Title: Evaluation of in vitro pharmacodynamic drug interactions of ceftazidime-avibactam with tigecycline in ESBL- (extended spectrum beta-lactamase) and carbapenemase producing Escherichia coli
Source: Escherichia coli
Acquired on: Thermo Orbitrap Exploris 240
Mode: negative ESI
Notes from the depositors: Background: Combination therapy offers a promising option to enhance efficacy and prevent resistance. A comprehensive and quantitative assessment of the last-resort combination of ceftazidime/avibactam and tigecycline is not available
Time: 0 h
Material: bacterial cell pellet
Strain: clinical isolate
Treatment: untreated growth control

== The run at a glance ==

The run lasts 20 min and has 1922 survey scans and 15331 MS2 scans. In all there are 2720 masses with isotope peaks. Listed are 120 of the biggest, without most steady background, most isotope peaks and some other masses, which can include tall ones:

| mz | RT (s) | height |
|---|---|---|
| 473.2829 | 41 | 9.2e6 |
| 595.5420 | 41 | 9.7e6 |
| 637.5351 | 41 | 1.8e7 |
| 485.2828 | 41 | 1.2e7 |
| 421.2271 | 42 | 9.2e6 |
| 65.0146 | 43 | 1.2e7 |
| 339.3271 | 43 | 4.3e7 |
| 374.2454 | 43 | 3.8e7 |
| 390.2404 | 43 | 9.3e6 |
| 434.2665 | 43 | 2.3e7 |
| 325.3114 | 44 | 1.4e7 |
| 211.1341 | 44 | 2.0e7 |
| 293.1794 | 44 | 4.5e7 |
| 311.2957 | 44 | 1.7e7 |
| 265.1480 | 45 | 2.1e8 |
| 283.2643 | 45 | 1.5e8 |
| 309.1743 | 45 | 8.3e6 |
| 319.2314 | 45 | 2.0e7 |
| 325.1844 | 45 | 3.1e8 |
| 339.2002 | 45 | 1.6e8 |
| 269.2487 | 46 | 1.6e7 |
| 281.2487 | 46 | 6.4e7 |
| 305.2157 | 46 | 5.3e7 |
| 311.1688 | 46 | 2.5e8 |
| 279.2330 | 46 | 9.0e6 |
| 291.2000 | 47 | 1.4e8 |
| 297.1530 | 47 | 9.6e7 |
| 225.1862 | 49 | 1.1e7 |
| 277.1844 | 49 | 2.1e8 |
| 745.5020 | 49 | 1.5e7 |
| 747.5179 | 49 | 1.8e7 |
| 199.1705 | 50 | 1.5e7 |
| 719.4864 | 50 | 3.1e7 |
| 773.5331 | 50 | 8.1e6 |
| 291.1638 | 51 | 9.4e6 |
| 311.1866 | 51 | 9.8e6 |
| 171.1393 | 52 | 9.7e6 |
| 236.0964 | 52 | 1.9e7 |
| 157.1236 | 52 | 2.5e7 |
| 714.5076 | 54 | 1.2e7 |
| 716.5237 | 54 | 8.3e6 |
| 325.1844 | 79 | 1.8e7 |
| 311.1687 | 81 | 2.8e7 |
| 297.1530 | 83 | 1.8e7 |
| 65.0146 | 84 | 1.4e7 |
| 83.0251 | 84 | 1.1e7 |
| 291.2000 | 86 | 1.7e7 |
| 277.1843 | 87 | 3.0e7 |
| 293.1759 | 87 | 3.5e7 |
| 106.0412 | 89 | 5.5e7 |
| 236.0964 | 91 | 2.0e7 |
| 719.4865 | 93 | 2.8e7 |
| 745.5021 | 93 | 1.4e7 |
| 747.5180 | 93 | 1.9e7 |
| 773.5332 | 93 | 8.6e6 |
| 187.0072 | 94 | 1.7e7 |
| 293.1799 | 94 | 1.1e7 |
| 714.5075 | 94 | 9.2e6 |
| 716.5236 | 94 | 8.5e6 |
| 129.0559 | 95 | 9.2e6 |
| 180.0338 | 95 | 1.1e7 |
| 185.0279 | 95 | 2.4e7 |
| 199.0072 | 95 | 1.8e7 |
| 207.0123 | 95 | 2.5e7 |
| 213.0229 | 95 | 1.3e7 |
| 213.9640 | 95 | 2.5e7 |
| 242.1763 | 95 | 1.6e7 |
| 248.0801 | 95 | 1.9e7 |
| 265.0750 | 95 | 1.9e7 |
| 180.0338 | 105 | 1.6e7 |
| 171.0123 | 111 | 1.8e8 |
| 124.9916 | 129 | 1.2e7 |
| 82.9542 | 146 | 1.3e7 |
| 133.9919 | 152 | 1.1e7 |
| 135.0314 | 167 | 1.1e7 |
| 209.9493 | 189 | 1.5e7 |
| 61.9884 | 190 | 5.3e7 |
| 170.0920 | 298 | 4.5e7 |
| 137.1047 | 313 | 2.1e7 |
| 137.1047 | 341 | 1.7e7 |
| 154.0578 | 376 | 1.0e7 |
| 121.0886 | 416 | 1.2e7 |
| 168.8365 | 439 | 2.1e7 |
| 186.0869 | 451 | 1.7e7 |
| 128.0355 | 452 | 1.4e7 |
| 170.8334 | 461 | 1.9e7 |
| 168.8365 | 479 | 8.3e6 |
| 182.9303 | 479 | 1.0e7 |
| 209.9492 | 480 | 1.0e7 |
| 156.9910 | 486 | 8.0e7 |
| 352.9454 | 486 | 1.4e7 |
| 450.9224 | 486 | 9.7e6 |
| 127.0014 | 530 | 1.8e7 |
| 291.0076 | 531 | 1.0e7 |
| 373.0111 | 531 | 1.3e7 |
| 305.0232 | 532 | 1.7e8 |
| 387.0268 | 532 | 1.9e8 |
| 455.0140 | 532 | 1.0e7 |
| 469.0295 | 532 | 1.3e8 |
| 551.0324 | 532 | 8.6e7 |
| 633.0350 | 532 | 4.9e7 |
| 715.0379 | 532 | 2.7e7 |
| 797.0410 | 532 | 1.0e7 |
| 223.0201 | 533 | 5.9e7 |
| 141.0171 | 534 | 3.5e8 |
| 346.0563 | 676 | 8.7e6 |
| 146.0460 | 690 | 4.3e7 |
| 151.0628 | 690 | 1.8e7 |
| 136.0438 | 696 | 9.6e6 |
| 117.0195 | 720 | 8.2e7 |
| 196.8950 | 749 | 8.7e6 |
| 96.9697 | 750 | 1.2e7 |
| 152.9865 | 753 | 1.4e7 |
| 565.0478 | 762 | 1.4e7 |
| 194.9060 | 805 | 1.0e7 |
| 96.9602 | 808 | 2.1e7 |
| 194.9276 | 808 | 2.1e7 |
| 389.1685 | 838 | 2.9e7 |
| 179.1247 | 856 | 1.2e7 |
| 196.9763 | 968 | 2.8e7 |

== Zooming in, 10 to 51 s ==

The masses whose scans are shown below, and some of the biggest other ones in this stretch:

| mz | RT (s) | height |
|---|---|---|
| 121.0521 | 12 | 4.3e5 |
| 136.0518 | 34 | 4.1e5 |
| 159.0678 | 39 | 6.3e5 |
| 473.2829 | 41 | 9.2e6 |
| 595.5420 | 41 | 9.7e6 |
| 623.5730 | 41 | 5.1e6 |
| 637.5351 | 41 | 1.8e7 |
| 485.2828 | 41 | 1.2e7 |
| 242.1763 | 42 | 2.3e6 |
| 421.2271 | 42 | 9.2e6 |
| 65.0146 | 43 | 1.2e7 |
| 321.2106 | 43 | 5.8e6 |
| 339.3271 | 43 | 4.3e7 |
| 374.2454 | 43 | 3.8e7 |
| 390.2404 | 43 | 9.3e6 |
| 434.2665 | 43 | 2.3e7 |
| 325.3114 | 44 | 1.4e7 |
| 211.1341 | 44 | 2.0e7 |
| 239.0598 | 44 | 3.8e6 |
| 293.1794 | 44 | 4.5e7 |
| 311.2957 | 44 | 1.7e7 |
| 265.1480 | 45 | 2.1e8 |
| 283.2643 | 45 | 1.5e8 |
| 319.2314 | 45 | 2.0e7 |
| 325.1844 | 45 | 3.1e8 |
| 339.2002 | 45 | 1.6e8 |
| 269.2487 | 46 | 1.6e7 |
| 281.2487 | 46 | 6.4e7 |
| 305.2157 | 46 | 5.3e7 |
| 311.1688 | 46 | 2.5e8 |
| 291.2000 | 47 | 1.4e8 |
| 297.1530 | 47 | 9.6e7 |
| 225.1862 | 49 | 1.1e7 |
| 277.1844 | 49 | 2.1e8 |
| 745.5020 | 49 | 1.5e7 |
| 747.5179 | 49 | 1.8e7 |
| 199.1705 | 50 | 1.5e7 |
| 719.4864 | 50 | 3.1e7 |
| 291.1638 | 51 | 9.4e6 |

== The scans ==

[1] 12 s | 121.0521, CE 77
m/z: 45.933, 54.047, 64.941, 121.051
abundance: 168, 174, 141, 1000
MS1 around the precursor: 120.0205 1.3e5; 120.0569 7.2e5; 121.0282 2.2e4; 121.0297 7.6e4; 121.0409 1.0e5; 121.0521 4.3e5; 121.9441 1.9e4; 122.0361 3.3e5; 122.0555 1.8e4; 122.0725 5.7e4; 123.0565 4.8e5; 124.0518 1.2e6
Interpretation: Ion formula C5H5N4-; adduct and structure open. May be an in-source fragment.

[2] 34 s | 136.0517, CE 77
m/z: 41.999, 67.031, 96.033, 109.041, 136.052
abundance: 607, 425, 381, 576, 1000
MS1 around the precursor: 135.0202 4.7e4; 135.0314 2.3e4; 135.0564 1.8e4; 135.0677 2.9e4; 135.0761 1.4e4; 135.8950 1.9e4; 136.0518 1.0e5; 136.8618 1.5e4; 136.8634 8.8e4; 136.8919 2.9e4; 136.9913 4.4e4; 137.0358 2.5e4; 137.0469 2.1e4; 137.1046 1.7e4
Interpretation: Likely formula C6H7N3O ([M-H]-, ion C6H6N3O-).
Peak formulas, by exact mass: 41.999 CNO- (loss of C5H6N2); 67.031 C3H3N2- (loss of C3H3NO); 96.033 C4H4N2O-•; 109.041 C5H5N2O- (loss of HCN); 136.052 C6H6N3O- (precursor)

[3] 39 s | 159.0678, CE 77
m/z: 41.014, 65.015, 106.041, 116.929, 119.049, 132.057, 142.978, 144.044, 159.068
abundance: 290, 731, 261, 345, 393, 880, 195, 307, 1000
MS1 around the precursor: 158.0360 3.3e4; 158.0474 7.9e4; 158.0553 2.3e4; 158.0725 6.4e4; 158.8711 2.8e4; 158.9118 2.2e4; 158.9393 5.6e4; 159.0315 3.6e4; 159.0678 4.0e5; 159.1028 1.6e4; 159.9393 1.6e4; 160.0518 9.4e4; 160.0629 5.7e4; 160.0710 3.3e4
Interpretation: Ion formula C8H7N4-; adduct and structure open.
Peak formulas, by exact mass: 65.015 C3HN2- (loss of C5H6N2); 106.041 C5H4N3- (loss of C3H3N); 119.049 C6H5N3-•; 132.057 C7H6N3- (loss of HCN); 144.044 C7H4N4-•; 159.068 C8H7N4- (precursor)

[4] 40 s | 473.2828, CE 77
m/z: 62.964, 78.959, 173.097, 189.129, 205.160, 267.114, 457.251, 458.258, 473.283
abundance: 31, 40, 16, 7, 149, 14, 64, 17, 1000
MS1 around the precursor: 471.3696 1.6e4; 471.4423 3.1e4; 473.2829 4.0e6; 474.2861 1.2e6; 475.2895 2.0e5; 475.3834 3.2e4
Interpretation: Likely formula C28H43O4P ([M-H]-, ion C28H42O4P-). Class: Organic phosphoric acids and derivatives.
Peak formulas, by exact mass: 78.959 O3P-; 173.097 C12H13O-; 189.129 C13H17O-; 205.160 C14H21O-; 457.251 C27H38O4P- (loss of CH4); 473.283 C28H42O4P- (precursor)
Chance of each structure for C28H43O4P [M-H]-: bis(2,4-ditert-butylphenyl) hydrogen phosphate, CC(C)(C)c1ccc(OP(=O)(O)Oc2ccc(C(C)(C)C)cc2C(C)(C)C)c(C(C)(C)C)c1, p=46%; bis(3,5-ditert-butyl-4-hydroxyphenyl)phosphinic acid, CC(C)(C)c1cc(P(=O)(O)c2cc(C(C)(C)C)c(O)c(C(C)(C)C)c2)cc(C(C)(C)C)c1O, p=9%; CC(C)(C)CC(C)(C)c1ccc(OP(=O)(O)Oc2ccc(C(C)(C)CC(C)(C)C)cc2)cc1, p=6%; bis(3,5-ditert-butylphenyl) hydrogen phosphate, CC(C)(C)c1cc(OP(=O)(O)Oc2cc(C(C)(C)C)cc(C(C)(C)C)c2)cc(C(C)(C)C)c1, p=3%; not listed, p=36%

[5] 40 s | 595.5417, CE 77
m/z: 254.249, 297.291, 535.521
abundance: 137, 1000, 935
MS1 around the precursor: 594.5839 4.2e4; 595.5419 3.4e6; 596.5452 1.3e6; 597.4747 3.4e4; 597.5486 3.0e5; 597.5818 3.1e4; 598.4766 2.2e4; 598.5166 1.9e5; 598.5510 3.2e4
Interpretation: Ion formula C36H71N2O4-; adduct and structure open.
Peak formulas, by exact mass: 254.249 C16H32NO-; 297.291 C18H37N2O-; 535.521 C34H67N2O2- (loss of C2H4O2)

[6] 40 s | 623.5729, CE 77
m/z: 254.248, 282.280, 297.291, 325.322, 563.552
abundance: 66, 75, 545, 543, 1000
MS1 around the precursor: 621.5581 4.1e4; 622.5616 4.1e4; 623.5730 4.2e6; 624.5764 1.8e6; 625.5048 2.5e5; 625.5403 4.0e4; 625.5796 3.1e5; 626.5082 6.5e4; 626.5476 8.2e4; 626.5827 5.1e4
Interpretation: Ion formula C38H75N2O4-; adduct and structure open.
Peak formulas, by exact mass: 282.280 C18H36NO-; 297.291 C18H37N2O-; 325.322 C20H41N2O-; 563.552 C36H71N2O2- (loss of C2H4O2)

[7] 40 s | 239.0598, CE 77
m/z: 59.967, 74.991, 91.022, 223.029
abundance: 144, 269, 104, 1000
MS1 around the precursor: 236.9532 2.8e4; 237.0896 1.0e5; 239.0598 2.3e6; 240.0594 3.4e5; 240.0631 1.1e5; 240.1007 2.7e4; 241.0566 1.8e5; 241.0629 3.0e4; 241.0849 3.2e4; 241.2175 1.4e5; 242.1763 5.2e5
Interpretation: C8H15O6S- fits the precursor's mass; [M-H]- of C8H16O6S. Structure not assigned.
Peak formulas, by exact mass: 74.991 C2H3OS-; 91.022 C3H7OS-; 223.029 C7H11O6S- (loss of CH4)

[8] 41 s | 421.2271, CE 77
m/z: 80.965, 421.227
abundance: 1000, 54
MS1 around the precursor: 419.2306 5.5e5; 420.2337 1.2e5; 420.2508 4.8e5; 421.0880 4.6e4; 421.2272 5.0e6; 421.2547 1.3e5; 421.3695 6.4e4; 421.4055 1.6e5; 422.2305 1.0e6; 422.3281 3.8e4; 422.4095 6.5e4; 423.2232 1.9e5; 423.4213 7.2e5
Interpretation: Likely formula C20H38O7S ([M-H]-, ion C20H37O7S-). Class: Fatty Acyls.
Peak formulas, by exact mass: 80.965 HO3S-; 421.227 C20H37O7S- (precursor)

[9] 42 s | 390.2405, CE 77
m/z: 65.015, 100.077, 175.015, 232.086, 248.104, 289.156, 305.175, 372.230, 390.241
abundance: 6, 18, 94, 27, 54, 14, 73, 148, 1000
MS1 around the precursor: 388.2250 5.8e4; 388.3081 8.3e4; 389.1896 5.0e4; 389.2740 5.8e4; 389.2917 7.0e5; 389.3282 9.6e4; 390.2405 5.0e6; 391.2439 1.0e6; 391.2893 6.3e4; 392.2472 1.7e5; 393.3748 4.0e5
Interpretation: Likely formula C21H33N3O4 ([M-H]-, ion C21H32N3O4-).
Peak formulas, by exact mass: 65.015 C3HN2-; 100.077 C5H10NO-; 232.086 C12H12N2O3-•; 248.104 C12H14N3O3-; 289.156 C16H21N2O3-; 305.175 C16H23N3O3-•; 372.230 C21H30N3O3- (loss of H2O); 390.241 C21H32N3O4- (precursor)
Chance of each structure for C21H33N3O4 [M-H]-: CC(C)(C)C(=O)Nc1cc(NC(=O)C(C)(C)C)c(O)c(NC(=O)C(C)(C)C)c1 (in silico), p=14%; CC(C)(C)NC(=O)c1cc(NC(=O)C(C)(C)C)c(O)c(NC(=O)C(C)(C)C)c1, p=6%; CC(C)(C)NC(=O)c1cc(NC(=O)C(C)(C)C)cc(NC(=O)C(C)(C)C)c1O, p=3%; not listed, p=77%

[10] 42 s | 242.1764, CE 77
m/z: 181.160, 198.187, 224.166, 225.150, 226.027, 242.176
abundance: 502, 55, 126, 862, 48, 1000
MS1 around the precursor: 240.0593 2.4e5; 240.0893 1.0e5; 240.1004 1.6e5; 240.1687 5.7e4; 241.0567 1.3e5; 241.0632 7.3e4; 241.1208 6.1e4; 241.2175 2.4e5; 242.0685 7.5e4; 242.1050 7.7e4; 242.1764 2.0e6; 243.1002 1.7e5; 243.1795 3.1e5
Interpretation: Likely formula C13H25NO3 ([M-H]-, ion C13H24NO3-).
Peak formulas, by exact mass: 181.160 C12H21O- (loss of CH3NO2); 198.187 C12H24NO- (loss of CO2); 224.166 C13H22NO2- (loss of H2O); 225.150 C13H21O3- (loss of NH3); 242.176 C13H24NO3- (precursor)
Chance of each structure for C13H25NO3 [M-H]-: 13-amino-13-oxotridecanoic acid, NC(=O)CCCCCCCCCCCC(=O)O (in silico), p=17%; not listed, p=83%

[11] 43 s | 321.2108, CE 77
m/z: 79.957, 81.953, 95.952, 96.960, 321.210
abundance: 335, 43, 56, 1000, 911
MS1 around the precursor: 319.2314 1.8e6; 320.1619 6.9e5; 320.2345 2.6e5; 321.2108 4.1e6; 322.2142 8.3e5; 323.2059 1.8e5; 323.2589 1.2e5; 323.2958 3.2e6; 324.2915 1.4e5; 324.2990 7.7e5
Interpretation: Likely formula C16H34O4S ([M-H]-, ion C16H33O4S-). Class: Organic sulfuric acids and derivatives.
Peak formulas, by exact mass: 96.960 HO4S-; 321.210 C16H33O4S- (precursor)
Chance of each structure for C16H34O4S [M-H]-: Hexadecyl sulfate, CCCCCCCCCCCCCCCCOS(=O)(=O)O, p=5%; 2-hexyldecyl hydrogen sulfate, CCCCCCCCC(CCCCCC)COS(=O)(=O)O, p=5%; not listed, p=90%

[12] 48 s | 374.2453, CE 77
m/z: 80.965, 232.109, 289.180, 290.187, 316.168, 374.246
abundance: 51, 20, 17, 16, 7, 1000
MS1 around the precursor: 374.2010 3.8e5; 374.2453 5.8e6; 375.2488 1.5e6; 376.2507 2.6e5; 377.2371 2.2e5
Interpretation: Ion formula probably C21H32N3O3-. This ion alone may not settle the call.
Peak formulas, by exact mass: 232.109 C12H14N3O2-; 289.180 C16H23N3O2-•; 290.187 C16H24N3O2- (loss of C5H8O); 316.168 C17H22N3O3- (loss of C4H10); 374.246 C21H32N3O3- (precursor)

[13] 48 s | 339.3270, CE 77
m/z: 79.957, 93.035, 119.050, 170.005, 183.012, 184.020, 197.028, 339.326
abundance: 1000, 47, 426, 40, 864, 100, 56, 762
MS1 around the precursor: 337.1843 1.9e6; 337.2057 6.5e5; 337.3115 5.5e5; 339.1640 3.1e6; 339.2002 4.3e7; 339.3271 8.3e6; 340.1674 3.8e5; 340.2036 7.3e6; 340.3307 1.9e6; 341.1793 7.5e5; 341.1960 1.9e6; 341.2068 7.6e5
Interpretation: Ion formula probably C22H43O2-. The spectrum may be mixed.

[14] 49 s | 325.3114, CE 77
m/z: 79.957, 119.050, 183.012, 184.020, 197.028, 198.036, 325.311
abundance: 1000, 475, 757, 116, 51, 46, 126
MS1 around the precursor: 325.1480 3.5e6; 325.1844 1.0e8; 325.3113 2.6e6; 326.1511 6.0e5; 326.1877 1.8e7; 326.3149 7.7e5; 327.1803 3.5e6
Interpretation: Ion formula probably C21H41O2-. The spectrum may be mixed.

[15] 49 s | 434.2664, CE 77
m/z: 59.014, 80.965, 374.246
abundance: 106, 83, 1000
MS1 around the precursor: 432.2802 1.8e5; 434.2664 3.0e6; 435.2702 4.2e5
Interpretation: Likely formula C21H33N3O3 ([M+CH3COO]-, ion C23H36N3O5-).
Peak formulas, by exact mass: 59.014 C2H3O2-; 374.246 C21H32N3O3- (loss of C2H4O2)
Chance of each structure for C21H33N3O3 [M+CH3COO]-: CC(C)(C)C(=O)Nc1cc(NC(=O)C(C)(C)C)cc(NC(=O)C(C)(C)C)c1, p=49%; N-[3,5-bis(3-methylbutanoylamino)phenyl]-3-methylbutanamide, CC(C)CC(=O)Nc1cc(NC(=O)CC(C)C)cc(NC(=O)CC(C)C)c1, p=4%; not listed, p=47%

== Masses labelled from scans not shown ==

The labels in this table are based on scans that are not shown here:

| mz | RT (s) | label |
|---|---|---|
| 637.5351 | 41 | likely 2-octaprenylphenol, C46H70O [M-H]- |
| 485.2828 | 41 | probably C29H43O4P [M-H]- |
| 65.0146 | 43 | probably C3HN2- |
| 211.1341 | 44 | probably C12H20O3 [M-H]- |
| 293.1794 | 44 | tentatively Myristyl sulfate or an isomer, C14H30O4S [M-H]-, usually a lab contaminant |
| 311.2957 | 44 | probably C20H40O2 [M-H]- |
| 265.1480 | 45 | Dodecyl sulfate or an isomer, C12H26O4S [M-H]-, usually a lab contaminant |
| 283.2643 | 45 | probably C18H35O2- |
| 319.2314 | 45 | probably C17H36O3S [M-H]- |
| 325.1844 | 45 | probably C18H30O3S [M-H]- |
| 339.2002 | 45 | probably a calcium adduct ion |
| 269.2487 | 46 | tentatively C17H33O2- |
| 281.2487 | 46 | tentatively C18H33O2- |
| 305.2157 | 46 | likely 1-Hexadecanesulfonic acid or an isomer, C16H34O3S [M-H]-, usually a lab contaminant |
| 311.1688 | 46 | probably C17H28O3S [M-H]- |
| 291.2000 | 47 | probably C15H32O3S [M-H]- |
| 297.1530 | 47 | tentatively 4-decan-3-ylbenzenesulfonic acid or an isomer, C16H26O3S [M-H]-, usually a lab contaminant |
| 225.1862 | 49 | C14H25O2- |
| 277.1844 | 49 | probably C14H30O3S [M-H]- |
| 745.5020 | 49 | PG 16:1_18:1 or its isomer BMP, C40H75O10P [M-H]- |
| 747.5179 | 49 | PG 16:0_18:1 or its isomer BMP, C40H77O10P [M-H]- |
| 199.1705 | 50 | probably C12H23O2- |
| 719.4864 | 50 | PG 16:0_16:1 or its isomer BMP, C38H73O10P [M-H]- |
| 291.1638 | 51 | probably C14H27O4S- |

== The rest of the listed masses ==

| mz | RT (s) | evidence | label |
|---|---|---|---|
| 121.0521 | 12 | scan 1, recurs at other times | probably C5H5N4- (perhaps background, or a peak's tail) |
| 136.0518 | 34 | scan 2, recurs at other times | probably C6H7N3O [M-H]- (perhaps background, or a peak's tail) |
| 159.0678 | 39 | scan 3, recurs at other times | C8H7N4- (perhaps background, or a peak's tail) |
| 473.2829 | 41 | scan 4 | probably C28H43O4P [M-H]- |
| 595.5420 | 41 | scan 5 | C36H71N2O4- |
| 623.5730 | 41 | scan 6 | C38H75N2O4- |
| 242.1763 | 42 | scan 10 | probably C13H25NO3 [M-H]- |
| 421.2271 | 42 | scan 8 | probably C20H38O7S [M-H]- |
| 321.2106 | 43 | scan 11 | probably C16H34O4S [M-H]- |
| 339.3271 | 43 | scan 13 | tentatively C22H43O2- (the spectrum may be mixed) |
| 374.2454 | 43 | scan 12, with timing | probably [M-H]- of the molecule that gives 434.2665 (C21H33N3O3) |
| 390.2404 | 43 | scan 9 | probably C21H33N3O4 [M-H]- |
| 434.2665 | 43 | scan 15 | probably C21H33N3O3 [M+CH3COO]- |
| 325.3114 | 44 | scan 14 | tentatively C21H41O2- (the spectrum may be mixed) |
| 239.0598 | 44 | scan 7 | probably C8H16O6S [M-H]- |

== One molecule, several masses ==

- At 43 s, 2 masses probably come from one molecule, C21H33N3O3: 434.2665 [M+CH3COO]- and 374.2454 [M-H]-.